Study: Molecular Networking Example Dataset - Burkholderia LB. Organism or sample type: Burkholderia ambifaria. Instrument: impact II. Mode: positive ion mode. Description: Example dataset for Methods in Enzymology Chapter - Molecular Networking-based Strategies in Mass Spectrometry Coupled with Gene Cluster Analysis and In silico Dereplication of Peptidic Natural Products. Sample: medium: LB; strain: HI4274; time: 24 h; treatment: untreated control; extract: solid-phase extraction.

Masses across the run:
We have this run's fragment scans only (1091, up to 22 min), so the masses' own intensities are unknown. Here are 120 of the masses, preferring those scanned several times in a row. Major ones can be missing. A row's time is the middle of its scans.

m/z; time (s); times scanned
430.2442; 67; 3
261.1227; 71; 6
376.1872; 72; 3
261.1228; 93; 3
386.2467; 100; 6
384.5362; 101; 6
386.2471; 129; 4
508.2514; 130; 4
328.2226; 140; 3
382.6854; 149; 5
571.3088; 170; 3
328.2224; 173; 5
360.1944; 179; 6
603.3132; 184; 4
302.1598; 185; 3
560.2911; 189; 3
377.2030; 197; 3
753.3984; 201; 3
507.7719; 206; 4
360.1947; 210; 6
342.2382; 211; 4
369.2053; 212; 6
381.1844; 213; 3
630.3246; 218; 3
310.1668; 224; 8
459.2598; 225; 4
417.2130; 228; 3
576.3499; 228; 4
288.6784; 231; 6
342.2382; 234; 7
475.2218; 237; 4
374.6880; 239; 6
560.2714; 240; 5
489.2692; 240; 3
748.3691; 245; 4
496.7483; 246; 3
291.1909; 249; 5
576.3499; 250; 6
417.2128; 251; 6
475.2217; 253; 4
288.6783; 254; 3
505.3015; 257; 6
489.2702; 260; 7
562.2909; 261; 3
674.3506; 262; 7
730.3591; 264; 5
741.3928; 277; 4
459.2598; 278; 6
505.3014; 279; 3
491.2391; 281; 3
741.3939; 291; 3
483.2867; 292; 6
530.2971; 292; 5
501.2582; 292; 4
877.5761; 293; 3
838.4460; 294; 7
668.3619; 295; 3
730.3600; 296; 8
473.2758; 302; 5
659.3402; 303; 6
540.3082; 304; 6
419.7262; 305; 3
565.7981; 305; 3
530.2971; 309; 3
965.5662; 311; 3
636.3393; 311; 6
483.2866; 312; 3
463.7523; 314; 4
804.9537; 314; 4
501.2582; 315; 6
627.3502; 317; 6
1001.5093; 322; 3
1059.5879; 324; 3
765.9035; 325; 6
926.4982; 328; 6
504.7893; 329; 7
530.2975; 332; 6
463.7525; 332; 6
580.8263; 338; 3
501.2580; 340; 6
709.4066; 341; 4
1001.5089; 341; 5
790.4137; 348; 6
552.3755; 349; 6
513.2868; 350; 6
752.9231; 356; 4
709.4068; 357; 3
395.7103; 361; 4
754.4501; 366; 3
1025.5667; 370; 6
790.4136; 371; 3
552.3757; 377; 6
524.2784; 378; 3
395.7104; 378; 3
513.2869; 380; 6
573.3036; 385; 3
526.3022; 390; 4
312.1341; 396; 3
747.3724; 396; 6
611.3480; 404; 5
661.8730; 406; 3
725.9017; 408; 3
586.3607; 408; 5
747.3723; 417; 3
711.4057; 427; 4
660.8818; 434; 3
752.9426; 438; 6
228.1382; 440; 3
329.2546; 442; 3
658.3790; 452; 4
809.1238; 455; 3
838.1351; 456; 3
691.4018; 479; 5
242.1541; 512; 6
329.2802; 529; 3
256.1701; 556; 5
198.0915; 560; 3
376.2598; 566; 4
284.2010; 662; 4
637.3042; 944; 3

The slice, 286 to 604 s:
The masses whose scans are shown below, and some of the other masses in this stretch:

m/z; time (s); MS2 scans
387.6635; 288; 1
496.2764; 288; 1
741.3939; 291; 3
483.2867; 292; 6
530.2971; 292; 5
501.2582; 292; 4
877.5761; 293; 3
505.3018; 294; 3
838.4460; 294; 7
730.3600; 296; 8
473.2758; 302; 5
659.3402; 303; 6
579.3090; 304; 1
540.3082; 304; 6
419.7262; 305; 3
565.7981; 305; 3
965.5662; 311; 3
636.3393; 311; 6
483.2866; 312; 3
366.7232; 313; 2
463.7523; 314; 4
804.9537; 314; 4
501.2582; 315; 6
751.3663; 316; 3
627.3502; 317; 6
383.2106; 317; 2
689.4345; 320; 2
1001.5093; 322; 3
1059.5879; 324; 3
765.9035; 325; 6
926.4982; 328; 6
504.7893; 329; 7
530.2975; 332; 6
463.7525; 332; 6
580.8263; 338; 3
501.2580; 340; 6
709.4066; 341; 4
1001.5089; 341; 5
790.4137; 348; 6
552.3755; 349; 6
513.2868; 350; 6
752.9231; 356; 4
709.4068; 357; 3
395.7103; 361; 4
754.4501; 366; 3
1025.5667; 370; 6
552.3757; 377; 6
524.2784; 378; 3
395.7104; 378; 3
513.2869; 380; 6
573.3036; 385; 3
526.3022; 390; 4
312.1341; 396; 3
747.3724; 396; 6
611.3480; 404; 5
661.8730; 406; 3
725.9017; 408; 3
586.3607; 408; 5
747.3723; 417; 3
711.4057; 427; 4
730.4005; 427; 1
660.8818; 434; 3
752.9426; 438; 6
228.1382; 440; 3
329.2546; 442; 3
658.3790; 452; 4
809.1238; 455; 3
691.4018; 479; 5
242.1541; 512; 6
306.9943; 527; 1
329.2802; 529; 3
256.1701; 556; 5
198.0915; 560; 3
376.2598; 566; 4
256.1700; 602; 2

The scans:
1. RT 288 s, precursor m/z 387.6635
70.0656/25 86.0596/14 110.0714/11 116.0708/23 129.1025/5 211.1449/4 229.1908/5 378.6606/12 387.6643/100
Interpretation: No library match. No formula scored well. By mass alone: 129.1025 C6H13N2O+, 116.0708 C5H10NO2+, 86.0596 C4H8NO+, 70.0656 C4H8N+. Often a marker: 70.0656 (proline immonium); isomers are possible.

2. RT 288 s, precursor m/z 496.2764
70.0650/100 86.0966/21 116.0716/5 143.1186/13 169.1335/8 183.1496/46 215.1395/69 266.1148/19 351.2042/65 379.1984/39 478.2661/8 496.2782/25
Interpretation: Likely formula C23H37N5O7 ([M+H]+, ion C23H38N5O7+). (p = 0.89). Class: Polypeptides.
Fragment ions:
- 496.2782: C23H38N5O7+ precursor
- 478.2661: C23H36N5O6+
- 215.1395: C10H19N2O3+
- 183.1496: C10H19N2O+
- 169.1335: C9H17N2O+
- 143.1186: C7H15N2O+
- 86.0966: C5H12N+
- 70.0650: C4H8N+
Candidates for C23H37N5O7 [M+H]+, with the chance of each:
- CCC(C)C(NC(=O)C1CCCN1C(=O)CNC(=O)C1CCC(=O)N1)C(=O)NC(C(=O)O)C(C)C (in silico) (8%)
- CC(C)CC(NC(=O)C1CCCN1C(=O)CNC(=O)C1CCC(=O)N1)C(=O)NC(C(=O)O)C(C)C (in silico) (6%)
- not listed (86%)

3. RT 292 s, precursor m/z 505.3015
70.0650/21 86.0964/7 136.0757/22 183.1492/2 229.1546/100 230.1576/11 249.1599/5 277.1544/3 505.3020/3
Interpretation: [M+H]+ of C26H40N4O6; a weak lead is CCC(C)C(NC(=O)C1CCCN1C(=O)C(NC(=O)C(N)Cc1ccc(O)cc1)C(C)CC)C(=O)O or something close to it. (p = 0.53).
Fragment ions:
- 505.3020: C26H41N4O6+ precursor
- 249.1599: C14H21N2O2+
- 229.1546: C11H21N2O3+
- 136.0757: C8H10NO+
- 86.0964: C5H12N+
- 70.0650: C4H8N+

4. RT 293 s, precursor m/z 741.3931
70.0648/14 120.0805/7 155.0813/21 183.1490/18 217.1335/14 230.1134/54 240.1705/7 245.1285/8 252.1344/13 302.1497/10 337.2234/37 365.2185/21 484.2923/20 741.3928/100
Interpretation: Likely formula C36H52N8O9 ([M+H]+, ion C36H53N8O9+). (p = 0.87).
Fragment ions:
- 741.3928: C36H53N8O9+ precursor
- 302.1497: C16H20N3O3+
- 252.1344: C12H18N3O3+
- 245.1285: C14H17N2O2+
- 240.1705: C12H22N3O2+
- 217.1335: C13H17N2O+
- 183.1490: C10H19N2O+
- 155.0813: C7H11N2O2+
- 120.0805: C8H10N+
- 70.0648: C4H8N+
Candidates for C36H52N8O9 [M+H]+, with the chance of each:
- CCC(C)C(NC(=O)C1CCCN1C(=O)CNC(=O)C1CCCN1C(=O)C(N)Cc1ccccc1)C(=O)N1CCCC1C(=O)NC(CC(N)=O)C(=O)O (47%)
- not listed (53%)

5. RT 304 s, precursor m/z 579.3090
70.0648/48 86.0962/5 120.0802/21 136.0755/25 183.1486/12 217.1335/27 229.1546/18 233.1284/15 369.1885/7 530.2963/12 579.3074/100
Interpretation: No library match. No formula scored well. By mass alone: 120.0802 C8H10N+, 86.0962 C5H12N+, 70.0648 C4H8N+. Often a marker: 120.0802 (phenylalanine immonium), 70.0648 (proline immonium); isomers are possible.

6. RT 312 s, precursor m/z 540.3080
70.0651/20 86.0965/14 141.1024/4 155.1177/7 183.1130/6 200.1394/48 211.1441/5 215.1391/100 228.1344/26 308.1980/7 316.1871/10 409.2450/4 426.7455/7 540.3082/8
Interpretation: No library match. No formula scored well. By mass alone: 86.0965 C5H12N+, 70.0651 C4H8N+. Often a marker: 70.0651 (proline immonium); isomers are possible.

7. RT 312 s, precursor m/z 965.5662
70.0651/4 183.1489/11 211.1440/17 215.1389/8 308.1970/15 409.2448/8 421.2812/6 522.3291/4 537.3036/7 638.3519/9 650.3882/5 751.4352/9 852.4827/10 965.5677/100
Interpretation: [M+H]+ of C45H76N10O13; a weak lead is CCC(C)C(N)C(=O)N1CCCC1C(=O)N1CCCC1C(=O)NC(CC(C)C)C(=O)NC(C(=O)NC(CCC(N)=O)C(=O)NC(C(=O)N1CCCC1C(=O)NC(C(=O)O)C(C)C)C(C)O)C(C)O or something close to it. (p = 0.51). Class: Polypeptides.
Fragment ions:
- 965.5677: C45H77N10O13+ precursor
- 308.1970: C16H26N3O3+
- 215.1389: C10H19N2O3+
- 211.1440: C11H19N2O2+
- 183.1489: C10H19N2O+
- 70.0651: C4H8N+

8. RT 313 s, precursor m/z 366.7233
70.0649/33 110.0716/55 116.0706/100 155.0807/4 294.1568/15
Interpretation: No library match. No formula scored well. By mass alone: 116.0706 C5H10NO2+, 70.0649 C4H8N+. Often a marker: 70.0649 (proline immonium); isomers are possible.

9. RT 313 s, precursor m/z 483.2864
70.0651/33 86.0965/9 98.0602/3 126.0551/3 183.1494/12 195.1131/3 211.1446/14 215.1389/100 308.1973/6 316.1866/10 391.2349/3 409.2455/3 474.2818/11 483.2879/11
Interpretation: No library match. No formula scored well. By mass alone: 86.0965 C5H12N+, 70.0651 C4H8N+. Often a marker: 70.0651 (proline immonium); isomers are possible.

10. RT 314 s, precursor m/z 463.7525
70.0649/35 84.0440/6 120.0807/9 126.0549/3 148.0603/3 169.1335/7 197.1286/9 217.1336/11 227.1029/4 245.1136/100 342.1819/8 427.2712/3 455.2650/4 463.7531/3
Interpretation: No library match. No formula scored well. By mass alone: 120.0807 C8H10N+, 84.0440 C4H6NO+, 70.0649 C4H8N+. Often a marker: 70.0649 (proline immonium); isomers are possible.

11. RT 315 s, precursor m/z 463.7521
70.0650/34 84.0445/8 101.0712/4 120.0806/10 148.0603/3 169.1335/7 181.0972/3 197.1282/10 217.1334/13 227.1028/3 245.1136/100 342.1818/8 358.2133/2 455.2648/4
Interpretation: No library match. No formula scored well. By mass alone: 120.0806 C8H10N+, 84.0445 C4H6NO+, 70.0650 C4H8N+. Often a marker: 70.0650 (proline immonium); isomers are possible.

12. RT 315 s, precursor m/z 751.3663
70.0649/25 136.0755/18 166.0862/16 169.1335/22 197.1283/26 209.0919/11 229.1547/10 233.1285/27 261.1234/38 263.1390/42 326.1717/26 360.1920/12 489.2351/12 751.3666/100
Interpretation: Likely CC(C)C(NC(=O)C1CCCN1C(=O)C(N)Cc1ccc(O)cc1)C(=O)NC(CCC(=O)O)C(=O)N1CCCC1C(=O)NC(Cc1ccccc1)C(=O)O or a close isomer (C38H50N6O10, [M+H]+). (p = 0.71).
Fragment ions:
- 751.3666: C38H51N6O10+ precursor
- 360.1920: C19H26N3O4+
- 326.1717: C15H24N3O5+
- 263.1390: C14H19N2O3+
- 261.1234: C14H17N2O3+
- 233.1285: C13H17N2O2+
- 229.1547: C11H21N2O3+
- 209.0919: C10H13N2O3+
- 197.1283: C10H17N2O2+
- 169.1335: C9H17N2O+
- 166.0862: C9H12NO2+
- 136.0755: C8H10NO+
- 70.0649: C4H8N+

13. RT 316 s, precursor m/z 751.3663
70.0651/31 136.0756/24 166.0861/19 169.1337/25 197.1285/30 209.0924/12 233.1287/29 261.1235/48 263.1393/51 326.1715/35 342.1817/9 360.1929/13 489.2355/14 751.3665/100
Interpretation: Likely CC(C)C(NC(=O)C1CCCN1C(=O)C(N)Cc1ccc(O)cc1)C(=O)NC(CCC(=O)O)C(=O)N1CCCC1C(=O)NC(Cc1ccccc1)C(=O)O or a close isomer (C38H50N6O10, [M+H]+). (p = 0.71).
Fragment ions:
- 751.3665: C38H51N6O10+ precursor
- 342.1817: C19H24N3O3+
- 326.1715: C15H24N3O5+
- 263.1393: C14H19N2O3+
- 261.1235: C14H17N2O3+
- 233.1287: C13H17N2O2+
- 209.0924: C10H13N2O3+
- 197.1285: C10H17N2O2+
- 169.1337: C9H17N2O+
- 166.0861: C9H12NO2+
- 136.0756: C8H10NO+
- 70.0651: C4H8N+

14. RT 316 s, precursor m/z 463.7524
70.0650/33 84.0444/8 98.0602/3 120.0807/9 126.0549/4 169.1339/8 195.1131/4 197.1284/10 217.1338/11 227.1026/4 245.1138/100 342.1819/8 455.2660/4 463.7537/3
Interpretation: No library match. No formula scored well. By mass alone: 169.1339 C9H17N2O+, 120.0807 C8H10N+, 84.0444 C4H6NO+, 70.0650 C4H8N+. Often a marker: 70.0650 (proline immonium); isomers are possible.

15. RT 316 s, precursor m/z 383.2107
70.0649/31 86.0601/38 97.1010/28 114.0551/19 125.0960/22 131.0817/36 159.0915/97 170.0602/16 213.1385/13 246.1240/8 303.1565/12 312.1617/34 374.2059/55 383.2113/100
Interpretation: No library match. No formula scored well. By mass alone: 159.0915 C10H11N2+, 114.0551 C5H8NO2+, 97.1010 C7H13+, 86.0601 C4H8NO+, 70.0649 C4H8N+. Often a marker: 159.0915 (tryptophan immonium), 70.0649 (proline immonium); isomers are possible.

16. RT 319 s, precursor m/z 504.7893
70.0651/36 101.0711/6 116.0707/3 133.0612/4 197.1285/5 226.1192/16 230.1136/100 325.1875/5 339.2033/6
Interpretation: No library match. No formula scored well. By mass alone: 101.0711 C4H9N2O+, 70.0651 C4H8N+. Often a marker: 70.0651 (proline immonium); isomers are possible.

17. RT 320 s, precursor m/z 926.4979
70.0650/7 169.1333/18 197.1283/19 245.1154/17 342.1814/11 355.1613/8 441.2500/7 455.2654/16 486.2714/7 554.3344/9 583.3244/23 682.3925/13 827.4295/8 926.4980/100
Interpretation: Ion formula probably C45H68N9O12+. (p = 0.70).
Fragment ions:
- 926.4980: C45H68N9O12+ precursor
- 827.4295: C40H59N8O11+
- 342.1814: C19H24N3O3+
- 197.1283: C10H17N2O2+
- 169.1333: C9H17N2O+
- 70.0650: C4H8N+
Candidates for C45H67N9O12 [M+H]+, with the chance of each:
- CCC(C)C(NC(=O)C(Cc1ccccc1)NC(=O)C1CCCN1C(=O)C1CCCN1C(=O)C(N)C(C)C)C(=O)NC(CCC(N)=O)C(=O)N1CCCC1C(=O)NC(CCC(=O)O)C(=O)O (11%)
- CC(C)CC(NC(=O)C(Cc1ccccc1)NC(=O)C1CCCN1C(=O)C1CCCN1C(=O)C(N)C(C)C)C(=O)NC(CCC(N)=O)C(=O)N1CCCC1C(=O)NC(CCC(=O)O)C(=O)O (in silico) (3%)
- not listed (86%)

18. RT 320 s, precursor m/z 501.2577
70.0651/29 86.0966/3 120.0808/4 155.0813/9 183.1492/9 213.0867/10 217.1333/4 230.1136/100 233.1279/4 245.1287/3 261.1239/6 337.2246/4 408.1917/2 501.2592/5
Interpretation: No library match. Ranked ion formulas (unconfirmed): C27H37N2O7+ 0.10. By mass alone: 70.0651 C4H8N+. Often a marker: 70.0651 (proline immonium); isomers are possible.

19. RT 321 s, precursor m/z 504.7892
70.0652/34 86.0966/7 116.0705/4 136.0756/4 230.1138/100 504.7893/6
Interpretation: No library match. No formula scored well. By mass alone: 86.0966 C5H12N+, 70.0652 C4H8N+. Often a marker: 70.0652 (proline immonium); isomers are possible.

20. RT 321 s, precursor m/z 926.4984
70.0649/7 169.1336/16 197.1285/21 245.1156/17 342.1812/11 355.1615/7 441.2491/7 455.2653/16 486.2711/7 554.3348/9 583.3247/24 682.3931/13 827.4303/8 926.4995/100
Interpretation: Ion formula probably C45H68N9O12+. (p = 0.70).
Fragment ions:
- 926.4995: C45H68N9O12+ precursor
- 827.4303: C40H59N8O11+
- 342.1812: C19H24N3O3+
- 197.1285: C10H17N2O2+
- 169.1336: C9H17N2O+
- 70.0649: C4H8N+
Candidates for C45H67N9O12 [M+H]+, with the chance of each:
- CCC(C)C(NC(=O)C(Cc1ccccc1)NC(=O)C1CCCN1C(=O)C1CCCN1C(=O)C(N)C(C)C)C(=O)NC(CCC(N)=O)C(=O)N1CCCC1C(=O)NC(CCC(=O)O)C(=O)O (11%)
- CC(C)CC(NC(=O)C(Cc1ccccc1)NC(=O)C1CCCN1C(=O)C1CCCN1C(=O)C(N)C(C)C)C(=O)NC(CCC(N)=O)C(=O)N1CCCC1C(=O)NC(CCC(=O)O)C(=O)O (in silico) (3%)
- not listed (86%)

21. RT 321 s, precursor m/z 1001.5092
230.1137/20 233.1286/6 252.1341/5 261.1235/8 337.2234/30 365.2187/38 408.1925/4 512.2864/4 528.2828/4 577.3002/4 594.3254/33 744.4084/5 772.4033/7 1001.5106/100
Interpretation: [M+H]+ of C50H68N10O12; a weak lead is CCC(C)C(NC(=O)C1CCCN1C(=O)CNC(=O)C1CCCN1C(=O)C(Cc1ccccc1)NC(=O)C1CCCN1C(=O)C(N)Cc1ccc(O)cc1)C(=O)N1CCCC1C(=O)NC(CC(N)=O)C(=O)O or something close to it. (p = 0.51).
Fragment ions:
- 1001.5106: C50H69N10O12+ precursor
- 261.1235: C14H17N2O3+
- 252.1341: C12H18N3O3+
- 233.1286: C13H17N2O2+
Candidates for C50H68N10O12 [M+H]+, with the chance of each:
- CCC(C)C(NC(=O)C1CCCN1C(=O)CNC(=O)C1CCCN1C(=O)C(Cc1ccccc1)NC(=O)C1CCCN1C(=O)C(N)Cc1ccc(O)cc1)C(=O)N1CCCC1C(=O)NC(CC(N)=O)C(=O)O (38%)
- not listed (62%)

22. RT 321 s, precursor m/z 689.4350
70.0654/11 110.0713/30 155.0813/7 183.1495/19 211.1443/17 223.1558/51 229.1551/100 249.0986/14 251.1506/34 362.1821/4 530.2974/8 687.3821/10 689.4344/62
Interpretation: [M+H]+ of C34H56N8O7; a weak lead is CC(C)CC(NC(=O)C1CCCN1C(=O)C(CC(C)C)NC(=O)C1CCCN1C(=O)C(CC(C)C)NC(=O)C(N)Cc1cnc[nH]1)C(=O)O or something close to it. (p = 0.51).
Fragment ions:
- 689.4344: C34H57N8O7+ precursor
- 362.1821: C17H24N5O4+
- 251.1506: C12H19N4O2+
- 249.0986: C11H13N4O3+
- 229.1551: C11H21N2O3+
- 223.1558: C11H19N4O+
- 211.1443: C11H19N2O2+
- 183.1495: C10H19N2O+
- 155.0813: C7H11N2O2+
- 110.0713: C5H8N3+
- 70.0654: C4H8N+
Candidates for C34H56N8O7 [M+H]+, with the chance of each:
- CC(C)CC(NC(=O)C1CCCN1C(=O)C(CC(C)C)NC(=O)C1CCCN1C(=O)C(CC(C)C)NC(=O)C(N)Cc1cnc[nH]1)C(=O)O (31%)
- CC(C)CC(N)C(=O)NC(Cc1cnc[nH]1)C(=O)NC(CC(C)C)C(=O)N1CCCC1C(=O)NC(CC(C)C)C(=O)N1CCCC1C(=O)O (4%)
- not listed (65%)

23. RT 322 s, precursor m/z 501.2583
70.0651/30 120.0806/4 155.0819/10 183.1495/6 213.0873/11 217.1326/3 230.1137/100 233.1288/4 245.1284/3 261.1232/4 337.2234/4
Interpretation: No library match. Ranked ion formulas (unconfirmed): C27H37N2O7+ 0.25. By mass alone: 70.0651 C4H8N+. Often a marker: 70.0651 (proline immonium); isomers are possible.

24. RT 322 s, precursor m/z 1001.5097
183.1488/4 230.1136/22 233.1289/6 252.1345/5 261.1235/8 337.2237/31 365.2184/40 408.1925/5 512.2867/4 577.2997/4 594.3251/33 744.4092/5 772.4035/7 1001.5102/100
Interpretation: [M+H]+ of C50H68N10O12; a weak lead is CCC(C)C(NC(=O)C1CCCN1C(=O)CNC(=O)C1CCCN1C(=O)C(Cc1ccccc1)NC(=O)C1CCCN1C(=O)C(N)Cc1ccc(O)cc1)C(=O)N1CCCC1C(=O)NC(CC(N)=O)C(=O)O or something close to it. (p = 0.51).
Fragment ions:
- 1001.5102: C50H69N10O12+ precursor
- 261.1235: C14H17N2O3+
- 252.1345: C12H18N3O3+
- 233.1289: C13H17N2O2+
- 183.1488: C10H19N2O+
Candidates for C50H68N10O12 [M+H]+, with the chance of each:
- CCC(C)C(NC(=O)C1CCCN1C(=O)CNC(=O)C1CCCN1C(=O)C(Cc1ccccc1)NC(=O)C1CCCN1C(=O)C(N)Cc1ccc(O)cc1)C(=O)N1CCCC1C(=O)NC(CC(N)=O)C(=O)O (38%)
- not listed (62%)

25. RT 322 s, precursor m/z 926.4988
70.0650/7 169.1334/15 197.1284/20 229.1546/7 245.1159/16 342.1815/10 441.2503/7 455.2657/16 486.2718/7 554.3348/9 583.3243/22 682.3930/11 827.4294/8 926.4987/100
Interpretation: Ion formula probably C45H68N9O12+. (p = 0.70).
Fragment ions:
- 926.4987: C45H68N9O12+ precursor
- 827.4294: C40H59N8O11+
- 245.1159: C15H17O3+
- 229.1546: C11H21N2O3+
- 197.1284: C10H17N2O2+
- 169.1334: C9H17N2O+
- 70.0650: C4H8N+
Candidates for C45H67N9O12 [M+H]+, with the chance of each:
- CCC(C)C(NC(=O)C(Cc1ccccc1)NC(=O)C1CCCN1C(=O)C1CCCN1C(=O)C(N)C(C)C)C(=O)NC(CCC(N)=O)C(=O)N1CCCC1C(=O)NC(CCC(=O)O)C(=O)O (11%)
- CC(C)CC(NC(=O)C(Cc1ccccc1)NC(=O)C1CCCN1C(=O)C1CCCN1C(=O)C(N)C(C)C)C(=O)NC(CCC(N)=O)C(=O)N1CCCC1C(=O)NC(CCC(=O)O)C(=O)O (in silico) (3%)
- not listed (86%)

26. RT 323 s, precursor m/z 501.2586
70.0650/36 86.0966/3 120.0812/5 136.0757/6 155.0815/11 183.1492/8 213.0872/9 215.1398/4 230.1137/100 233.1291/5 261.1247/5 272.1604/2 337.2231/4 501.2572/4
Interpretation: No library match. Ranked ion formulas (unconfirmed): C27H37N2O7+ 0.24. By mass alone: 120.0812 C8H10N+, 70.0650 C4H8N+. Often a marker: 70.0650 (proline immonium); isomers are possible.

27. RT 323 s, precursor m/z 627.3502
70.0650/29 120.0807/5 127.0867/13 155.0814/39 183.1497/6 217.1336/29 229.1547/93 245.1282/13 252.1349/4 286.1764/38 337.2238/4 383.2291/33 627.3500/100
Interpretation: Likely Isoleucine, L-prolyl-phenylalanyl-prolylglycyl-prolyl-, CCC(C)C(NC(=O)C1CCCN1C(=O)CNC(=O)C1CCCN1C(=O)C(Cc1ccccc1)NC(=O)C1CCCN1)C(=O)O or a close isomer (C32H46N6O7, [M+H]+). (p = 0.71). Class: Polypeptides.
Fragment ions:
- 627.3500: C32H47N6O7+ precursor
- 383.2291: C18H31N4O5+
- 286.1764: C13H24N3O4+
- 252.1349: C12H18N3O3+
- 245.1282: C14H17N2O2+
- 229.1547: C11H21N2O3+
- 217.1336: C13H17N2O+
- 183.1497: C10H19N2O+
- 155.0814: C7H11N2O2+
- 127.0867: C6H11N2O+
- 120.0807: C8H10N+
- 70.0650: C4H8N+

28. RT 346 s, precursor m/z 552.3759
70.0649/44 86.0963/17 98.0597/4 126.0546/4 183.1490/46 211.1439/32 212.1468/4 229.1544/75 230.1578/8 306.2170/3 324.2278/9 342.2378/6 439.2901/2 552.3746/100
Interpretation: Likely formula C28H49N5O6 ([M+H]+, ion C28H50N5O6+). (p = 0.97). Class: Carboxylic acids and derivatives.
Fragment ions:
- 552.3746: C28H50N5O6+ precursor
- 342.2378: C17H32N3O4+
- 324.2278: C17H30N3O3+
- 306.2170: C17H28N3O2+
- 229.1544: C11H21N2O3+
- 211.1439: C11H19N2O2+
- 183.1490: C10H19N2O+
- 126.0546: C6H8NO2+
- 98.0597: C5H8NO+
- 86.0963: C5H12N+
- 70.0649: C4H8N+
Candidates for C28H49N5O6 [M+H]+, with the chance of each:
- CC(C)CC(N)C(=O)N1CCCC1C(=O)NC(CC(C)C)C(=O)N1CCCC1C(=O)NC(CC(C)C)C(=O)O (33%)
- CCC(C)C(N)C(=O)N1CCCC1C(=O)NC(C(=O)N1CCCC1C(=O)NC(C(=O)O)C(C)CC)C(C)CC (in silico) (10%)
- not listed (57%)

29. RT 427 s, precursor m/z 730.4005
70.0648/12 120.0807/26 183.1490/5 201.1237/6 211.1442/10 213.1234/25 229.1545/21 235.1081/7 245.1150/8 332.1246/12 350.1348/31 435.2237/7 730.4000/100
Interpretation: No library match. No formula scored well. By mass alone: 120.0807 C8H10N+, 70.0648 C4H8N+. Often a marker: 120.0807 (phenylalanine immonium), 70.0648 (proline immonium); isomers are possible.

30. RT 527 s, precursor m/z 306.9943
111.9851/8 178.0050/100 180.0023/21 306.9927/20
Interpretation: [M+H]+ of C13H7ClN2O3S; a weak lead is O=C(O)c1csc(C(=O)c2c[nH]c3ccc(Cl)cc23)n1 or something close to it. (p = 0.50).
Fragment ions:
- 306.9927: C13H8ClN2O3S+ precursor
- 178.0050: C9H5ClNO+
- 111.9851: C4H2NOS+
Candidates for C13H7ClN2O3S [M+H]+, with the chance of each:
- O=C(O)c1csc(C(=O)c2c[nH]c3ccc(Cl)cc23)n1 (35%)
- O=C(O)c1csc(C(=O)c2c[nH]c3cccc(Cl)c23)n1 (in silico) (6%)
- O=C(O)c1csc(C(=O)c2c[nH]c3c(Cl)cccc23)n1 (in silico) (4%)
- not listed (55%)

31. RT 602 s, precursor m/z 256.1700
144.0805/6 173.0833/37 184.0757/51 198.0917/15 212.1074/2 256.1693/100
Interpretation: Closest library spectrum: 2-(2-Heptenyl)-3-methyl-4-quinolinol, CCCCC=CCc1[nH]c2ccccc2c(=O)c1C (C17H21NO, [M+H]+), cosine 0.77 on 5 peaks; too weak to name it. Ranked ion formulas (unconfirmed): C17H22NO+ 0.84. Top candidate: [M+H]+ of C17H21NO. Under C17H22NO+: assigned product ions: 198.0917 C13H12NO+, 184.0757 C12H10NO+, 144.0805 C10H10N+.

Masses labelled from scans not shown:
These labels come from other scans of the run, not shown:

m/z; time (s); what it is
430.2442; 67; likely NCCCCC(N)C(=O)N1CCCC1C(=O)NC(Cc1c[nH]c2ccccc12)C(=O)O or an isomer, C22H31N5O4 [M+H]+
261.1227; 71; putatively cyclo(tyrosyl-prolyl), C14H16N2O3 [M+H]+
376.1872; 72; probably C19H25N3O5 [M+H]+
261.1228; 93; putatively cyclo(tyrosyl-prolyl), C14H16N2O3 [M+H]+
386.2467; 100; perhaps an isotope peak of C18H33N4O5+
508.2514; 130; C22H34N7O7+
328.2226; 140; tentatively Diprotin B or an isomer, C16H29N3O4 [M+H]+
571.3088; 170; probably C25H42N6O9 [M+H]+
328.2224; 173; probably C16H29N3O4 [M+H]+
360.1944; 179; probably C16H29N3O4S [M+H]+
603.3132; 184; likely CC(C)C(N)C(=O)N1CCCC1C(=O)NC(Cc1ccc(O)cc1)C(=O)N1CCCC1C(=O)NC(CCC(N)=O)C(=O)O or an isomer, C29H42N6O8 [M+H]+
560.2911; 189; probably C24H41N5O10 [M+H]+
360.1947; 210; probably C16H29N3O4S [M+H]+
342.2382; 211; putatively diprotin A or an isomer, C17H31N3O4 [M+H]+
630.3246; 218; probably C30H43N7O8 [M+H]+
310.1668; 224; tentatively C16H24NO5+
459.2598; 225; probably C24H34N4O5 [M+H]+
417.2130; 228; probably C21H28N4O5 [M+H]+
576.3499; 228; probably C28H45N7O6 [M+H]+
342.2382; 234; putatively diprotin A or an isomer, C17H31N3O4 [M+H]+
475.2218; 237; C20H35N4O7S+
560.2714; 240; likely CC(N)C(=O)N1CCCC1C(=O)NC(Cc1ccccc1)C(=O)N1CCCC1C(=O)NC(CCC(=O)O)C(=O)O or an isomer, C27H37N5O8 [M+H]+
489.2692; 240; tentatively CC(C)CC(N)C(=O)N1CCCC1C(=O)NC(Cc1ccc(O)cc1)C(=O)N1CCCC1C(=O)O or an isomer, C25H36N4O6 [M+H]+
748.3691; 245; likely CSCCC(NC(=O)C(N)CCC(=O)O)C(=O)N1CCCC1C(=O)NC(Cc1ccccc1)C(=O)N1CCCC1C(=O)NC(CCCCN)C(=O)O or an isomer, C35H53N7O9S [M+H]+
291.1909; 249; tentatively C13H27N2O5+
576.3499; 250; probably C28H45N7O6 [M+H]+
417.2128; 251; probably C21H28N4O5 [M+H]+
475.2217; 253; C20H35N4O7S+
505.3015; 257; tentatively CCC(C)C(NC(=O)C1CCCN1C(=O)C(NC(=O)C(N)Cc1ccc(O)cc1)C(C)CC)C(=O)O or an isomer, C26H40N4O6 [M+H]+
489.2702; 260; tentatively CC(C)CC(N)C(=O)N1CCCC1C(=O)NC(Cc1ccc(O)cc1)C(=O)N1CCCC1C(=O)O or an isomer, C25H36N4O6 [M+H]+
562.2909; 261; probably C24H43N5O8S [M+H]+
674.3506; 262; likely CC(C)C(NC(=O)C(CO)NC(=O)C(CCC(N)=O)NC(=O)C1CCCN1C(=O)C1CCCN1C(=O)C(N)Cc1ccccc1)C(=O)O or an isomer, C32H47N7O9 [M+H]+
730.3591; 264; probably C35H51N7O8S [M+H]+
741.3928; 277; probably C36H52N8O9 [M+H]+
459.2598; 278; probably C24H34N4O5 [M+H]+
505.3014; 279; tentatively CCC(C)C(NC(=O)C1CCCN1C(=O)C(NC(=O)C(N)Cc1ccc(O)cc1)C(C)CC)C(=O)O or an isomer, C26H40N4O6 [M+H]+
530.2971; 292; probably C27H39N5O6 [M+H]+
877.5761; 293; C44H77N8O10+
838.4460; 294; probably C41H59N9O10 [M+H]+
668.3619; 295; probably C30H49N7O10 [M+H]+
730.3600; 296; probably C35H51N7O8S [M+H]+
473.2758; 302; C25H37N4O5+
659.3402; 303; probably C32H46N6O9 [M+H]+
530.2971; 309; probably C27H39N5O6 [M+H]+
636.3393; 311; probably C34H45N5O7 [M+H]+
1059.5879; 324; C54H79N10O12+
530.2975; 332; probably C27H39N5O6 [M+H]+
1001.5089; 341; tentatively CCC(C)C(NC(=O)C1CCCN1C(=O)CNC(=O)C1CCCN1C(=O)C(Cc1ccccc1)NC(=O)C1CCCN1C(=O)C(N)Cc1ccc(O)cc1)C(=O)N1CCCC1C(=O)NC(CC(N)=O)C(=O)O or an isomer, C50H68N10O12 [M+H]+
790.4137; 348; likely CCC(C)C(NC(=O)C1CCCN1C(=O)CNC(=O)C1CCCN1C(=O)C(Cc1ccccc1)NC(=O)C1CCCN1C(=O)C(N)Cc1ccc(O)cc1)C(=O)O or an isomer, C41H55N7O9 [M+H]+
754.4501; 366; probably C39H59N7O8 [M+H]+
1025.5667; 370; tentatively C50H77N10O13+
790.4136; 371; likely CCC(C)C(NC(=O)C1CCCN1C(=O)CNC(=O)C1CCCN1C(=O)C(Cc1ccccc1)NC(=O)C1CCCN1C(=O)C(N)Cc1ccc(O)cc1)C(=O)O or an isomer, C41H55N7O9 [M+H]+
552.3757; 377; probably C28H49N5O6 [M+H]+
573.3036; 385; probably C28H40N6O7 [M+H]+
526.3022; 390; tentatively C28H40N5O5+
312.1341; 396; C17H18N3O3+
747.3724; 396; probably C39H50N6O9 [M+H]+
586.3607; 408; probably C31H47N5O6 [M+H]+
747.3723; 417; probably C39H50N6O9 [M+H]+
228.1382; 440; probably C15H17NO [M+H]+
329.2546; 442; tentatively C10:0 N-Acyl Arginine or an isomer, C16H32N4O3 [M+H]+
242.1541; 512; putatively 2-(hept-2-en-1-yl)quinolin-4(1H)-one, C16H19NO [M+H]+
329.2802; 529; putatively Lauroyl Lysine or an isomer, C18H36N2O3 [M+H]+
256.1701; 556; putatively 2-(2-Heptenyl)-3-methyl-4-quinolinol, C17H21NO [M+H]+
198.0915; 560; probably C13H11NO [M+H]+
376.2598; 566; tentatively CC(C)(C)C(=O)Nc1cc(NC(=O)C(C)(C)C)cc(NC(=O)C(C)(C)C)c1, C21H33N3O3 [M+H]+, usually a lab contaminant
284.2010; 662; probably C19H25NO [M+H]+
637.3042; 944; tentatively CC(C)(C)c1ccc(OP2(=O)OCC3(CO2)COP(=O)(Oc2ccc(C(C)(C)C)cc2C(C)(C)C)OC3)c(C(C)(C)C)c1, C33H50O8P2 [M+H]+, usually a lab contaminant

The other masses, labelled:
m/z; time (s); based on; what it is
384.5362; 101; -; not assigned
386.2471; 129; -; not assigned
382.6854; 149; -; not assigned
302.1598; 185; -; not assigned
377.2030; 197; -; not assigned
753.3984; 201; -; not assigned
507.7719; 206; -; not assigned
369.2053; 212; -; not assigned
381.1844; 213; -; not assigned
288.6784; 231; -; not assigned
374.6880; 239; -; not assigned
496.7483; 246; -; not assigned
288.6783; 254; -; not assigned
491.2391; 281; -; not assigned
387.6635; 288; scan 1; not assigned
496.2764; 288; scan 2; probably C23H37N5O7 [M+H]+
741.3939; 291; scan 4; probably C36H52N8O9 [M+H]+
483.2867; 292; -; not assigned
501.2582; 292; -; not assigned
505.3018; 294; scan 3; tentatively CCC(C)C(NC(=O)C1CCCN1C(=O)C(NC(=O)C(N)Cc1ccc(O)cc1)C(C)CC)C(=O)O or an isomer, C26H40N4O6 [M+H]+
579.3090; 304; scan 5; not assigned
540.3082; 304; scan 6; not assigned
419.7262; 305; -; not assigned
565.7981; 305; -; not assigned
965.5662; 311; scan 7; tentatively CCC(C)C(N)C(=O)N1CCCC1C(=O)N1CCCC1C(=O)NC(CC(C)C)C(=O)NC(C(=O)NC(CCC(N)=O)C(=O)NC(C(=O)N1CCCC1C(=O)NC(C(=O)O)C(C)C)C(C)O)C(C)O or an isomer, C45H76N10O13 [M+H]+
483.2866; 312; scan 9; not assigned
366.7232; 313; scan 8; not assigned
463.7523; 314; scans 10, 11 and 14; not assigned
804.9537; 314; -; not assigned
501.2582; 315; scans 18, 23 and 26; not assigned
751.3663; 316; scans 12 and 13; likely CC(C)C(NC(=O)C1CCCN1C(=O)C(N)Cc1ccc(O)cc1)C(=O)NC(CCC(=O)O)C(=O)N1CCCC1C(=O)NC(Cc1ccccc1)C(=O)O or an isomer, C38H50N6O10 [M+H]+
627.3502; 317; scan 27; likely Isoleucine, L-prolyl-phenylalanyl-prolylglycyl-prolyl- or an isomer, C32H46N6O7 [M+H]+
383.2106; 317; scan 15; not assigned
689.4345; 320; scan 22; tentatively CC(C)CC(NC(=O)C1CCCN1C(=O)C(CC(C)C)NC(=O)C1CCCN1C(=O)C(CC(C)C)NC(=O)C(N)Cc1cnc[nH]1)C(=O)O or an isomer, C34H56N8O7 [M+H]+
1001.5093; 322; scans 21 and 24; tentatively CCC(C)C(NC(=O)C1CCCN1C(=O)CNC(=O)C1CCCN1C(=O)C(Cc1ccccc1)NC(=O)C1CCCN1C(=O)C(N)Cc1ccc(O)cc1)C(=O)N1CCCC1C(=O)NC(CC(N)=O)C(=O)O or an isomer, C50H68N10O12 [M+H]+
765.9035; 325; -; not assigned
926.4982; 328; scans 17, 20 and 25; tentatively C45H68N9O12+
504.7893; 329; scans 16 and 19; not assigned
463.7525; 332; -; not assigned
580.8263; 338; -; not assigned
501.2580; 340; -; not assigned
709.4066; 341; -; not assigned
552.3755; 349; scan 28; probably C28H49N5O6 [M+H]+
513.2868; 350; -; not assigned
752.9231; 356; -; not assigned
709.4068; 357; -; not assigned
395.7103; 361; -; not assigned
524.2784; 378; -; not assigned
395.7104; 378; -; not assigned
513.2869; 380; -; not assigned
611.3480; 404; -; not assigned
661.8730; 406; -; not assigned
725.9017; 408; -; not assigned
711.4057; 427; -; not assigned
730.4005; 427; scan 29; not assigned
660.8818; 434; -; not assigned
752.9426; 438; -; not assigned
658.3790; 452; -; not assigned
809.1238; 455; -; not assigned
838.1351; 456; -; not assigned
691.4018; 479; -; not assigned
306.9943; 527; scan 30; tentatively O=C(O)c1csc(C(=O)c2c[nH]c3ccc(Cl)cc23)n1 or an isomer, C13H7ClN2O3S [M+H]+
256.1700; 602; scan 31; not assigned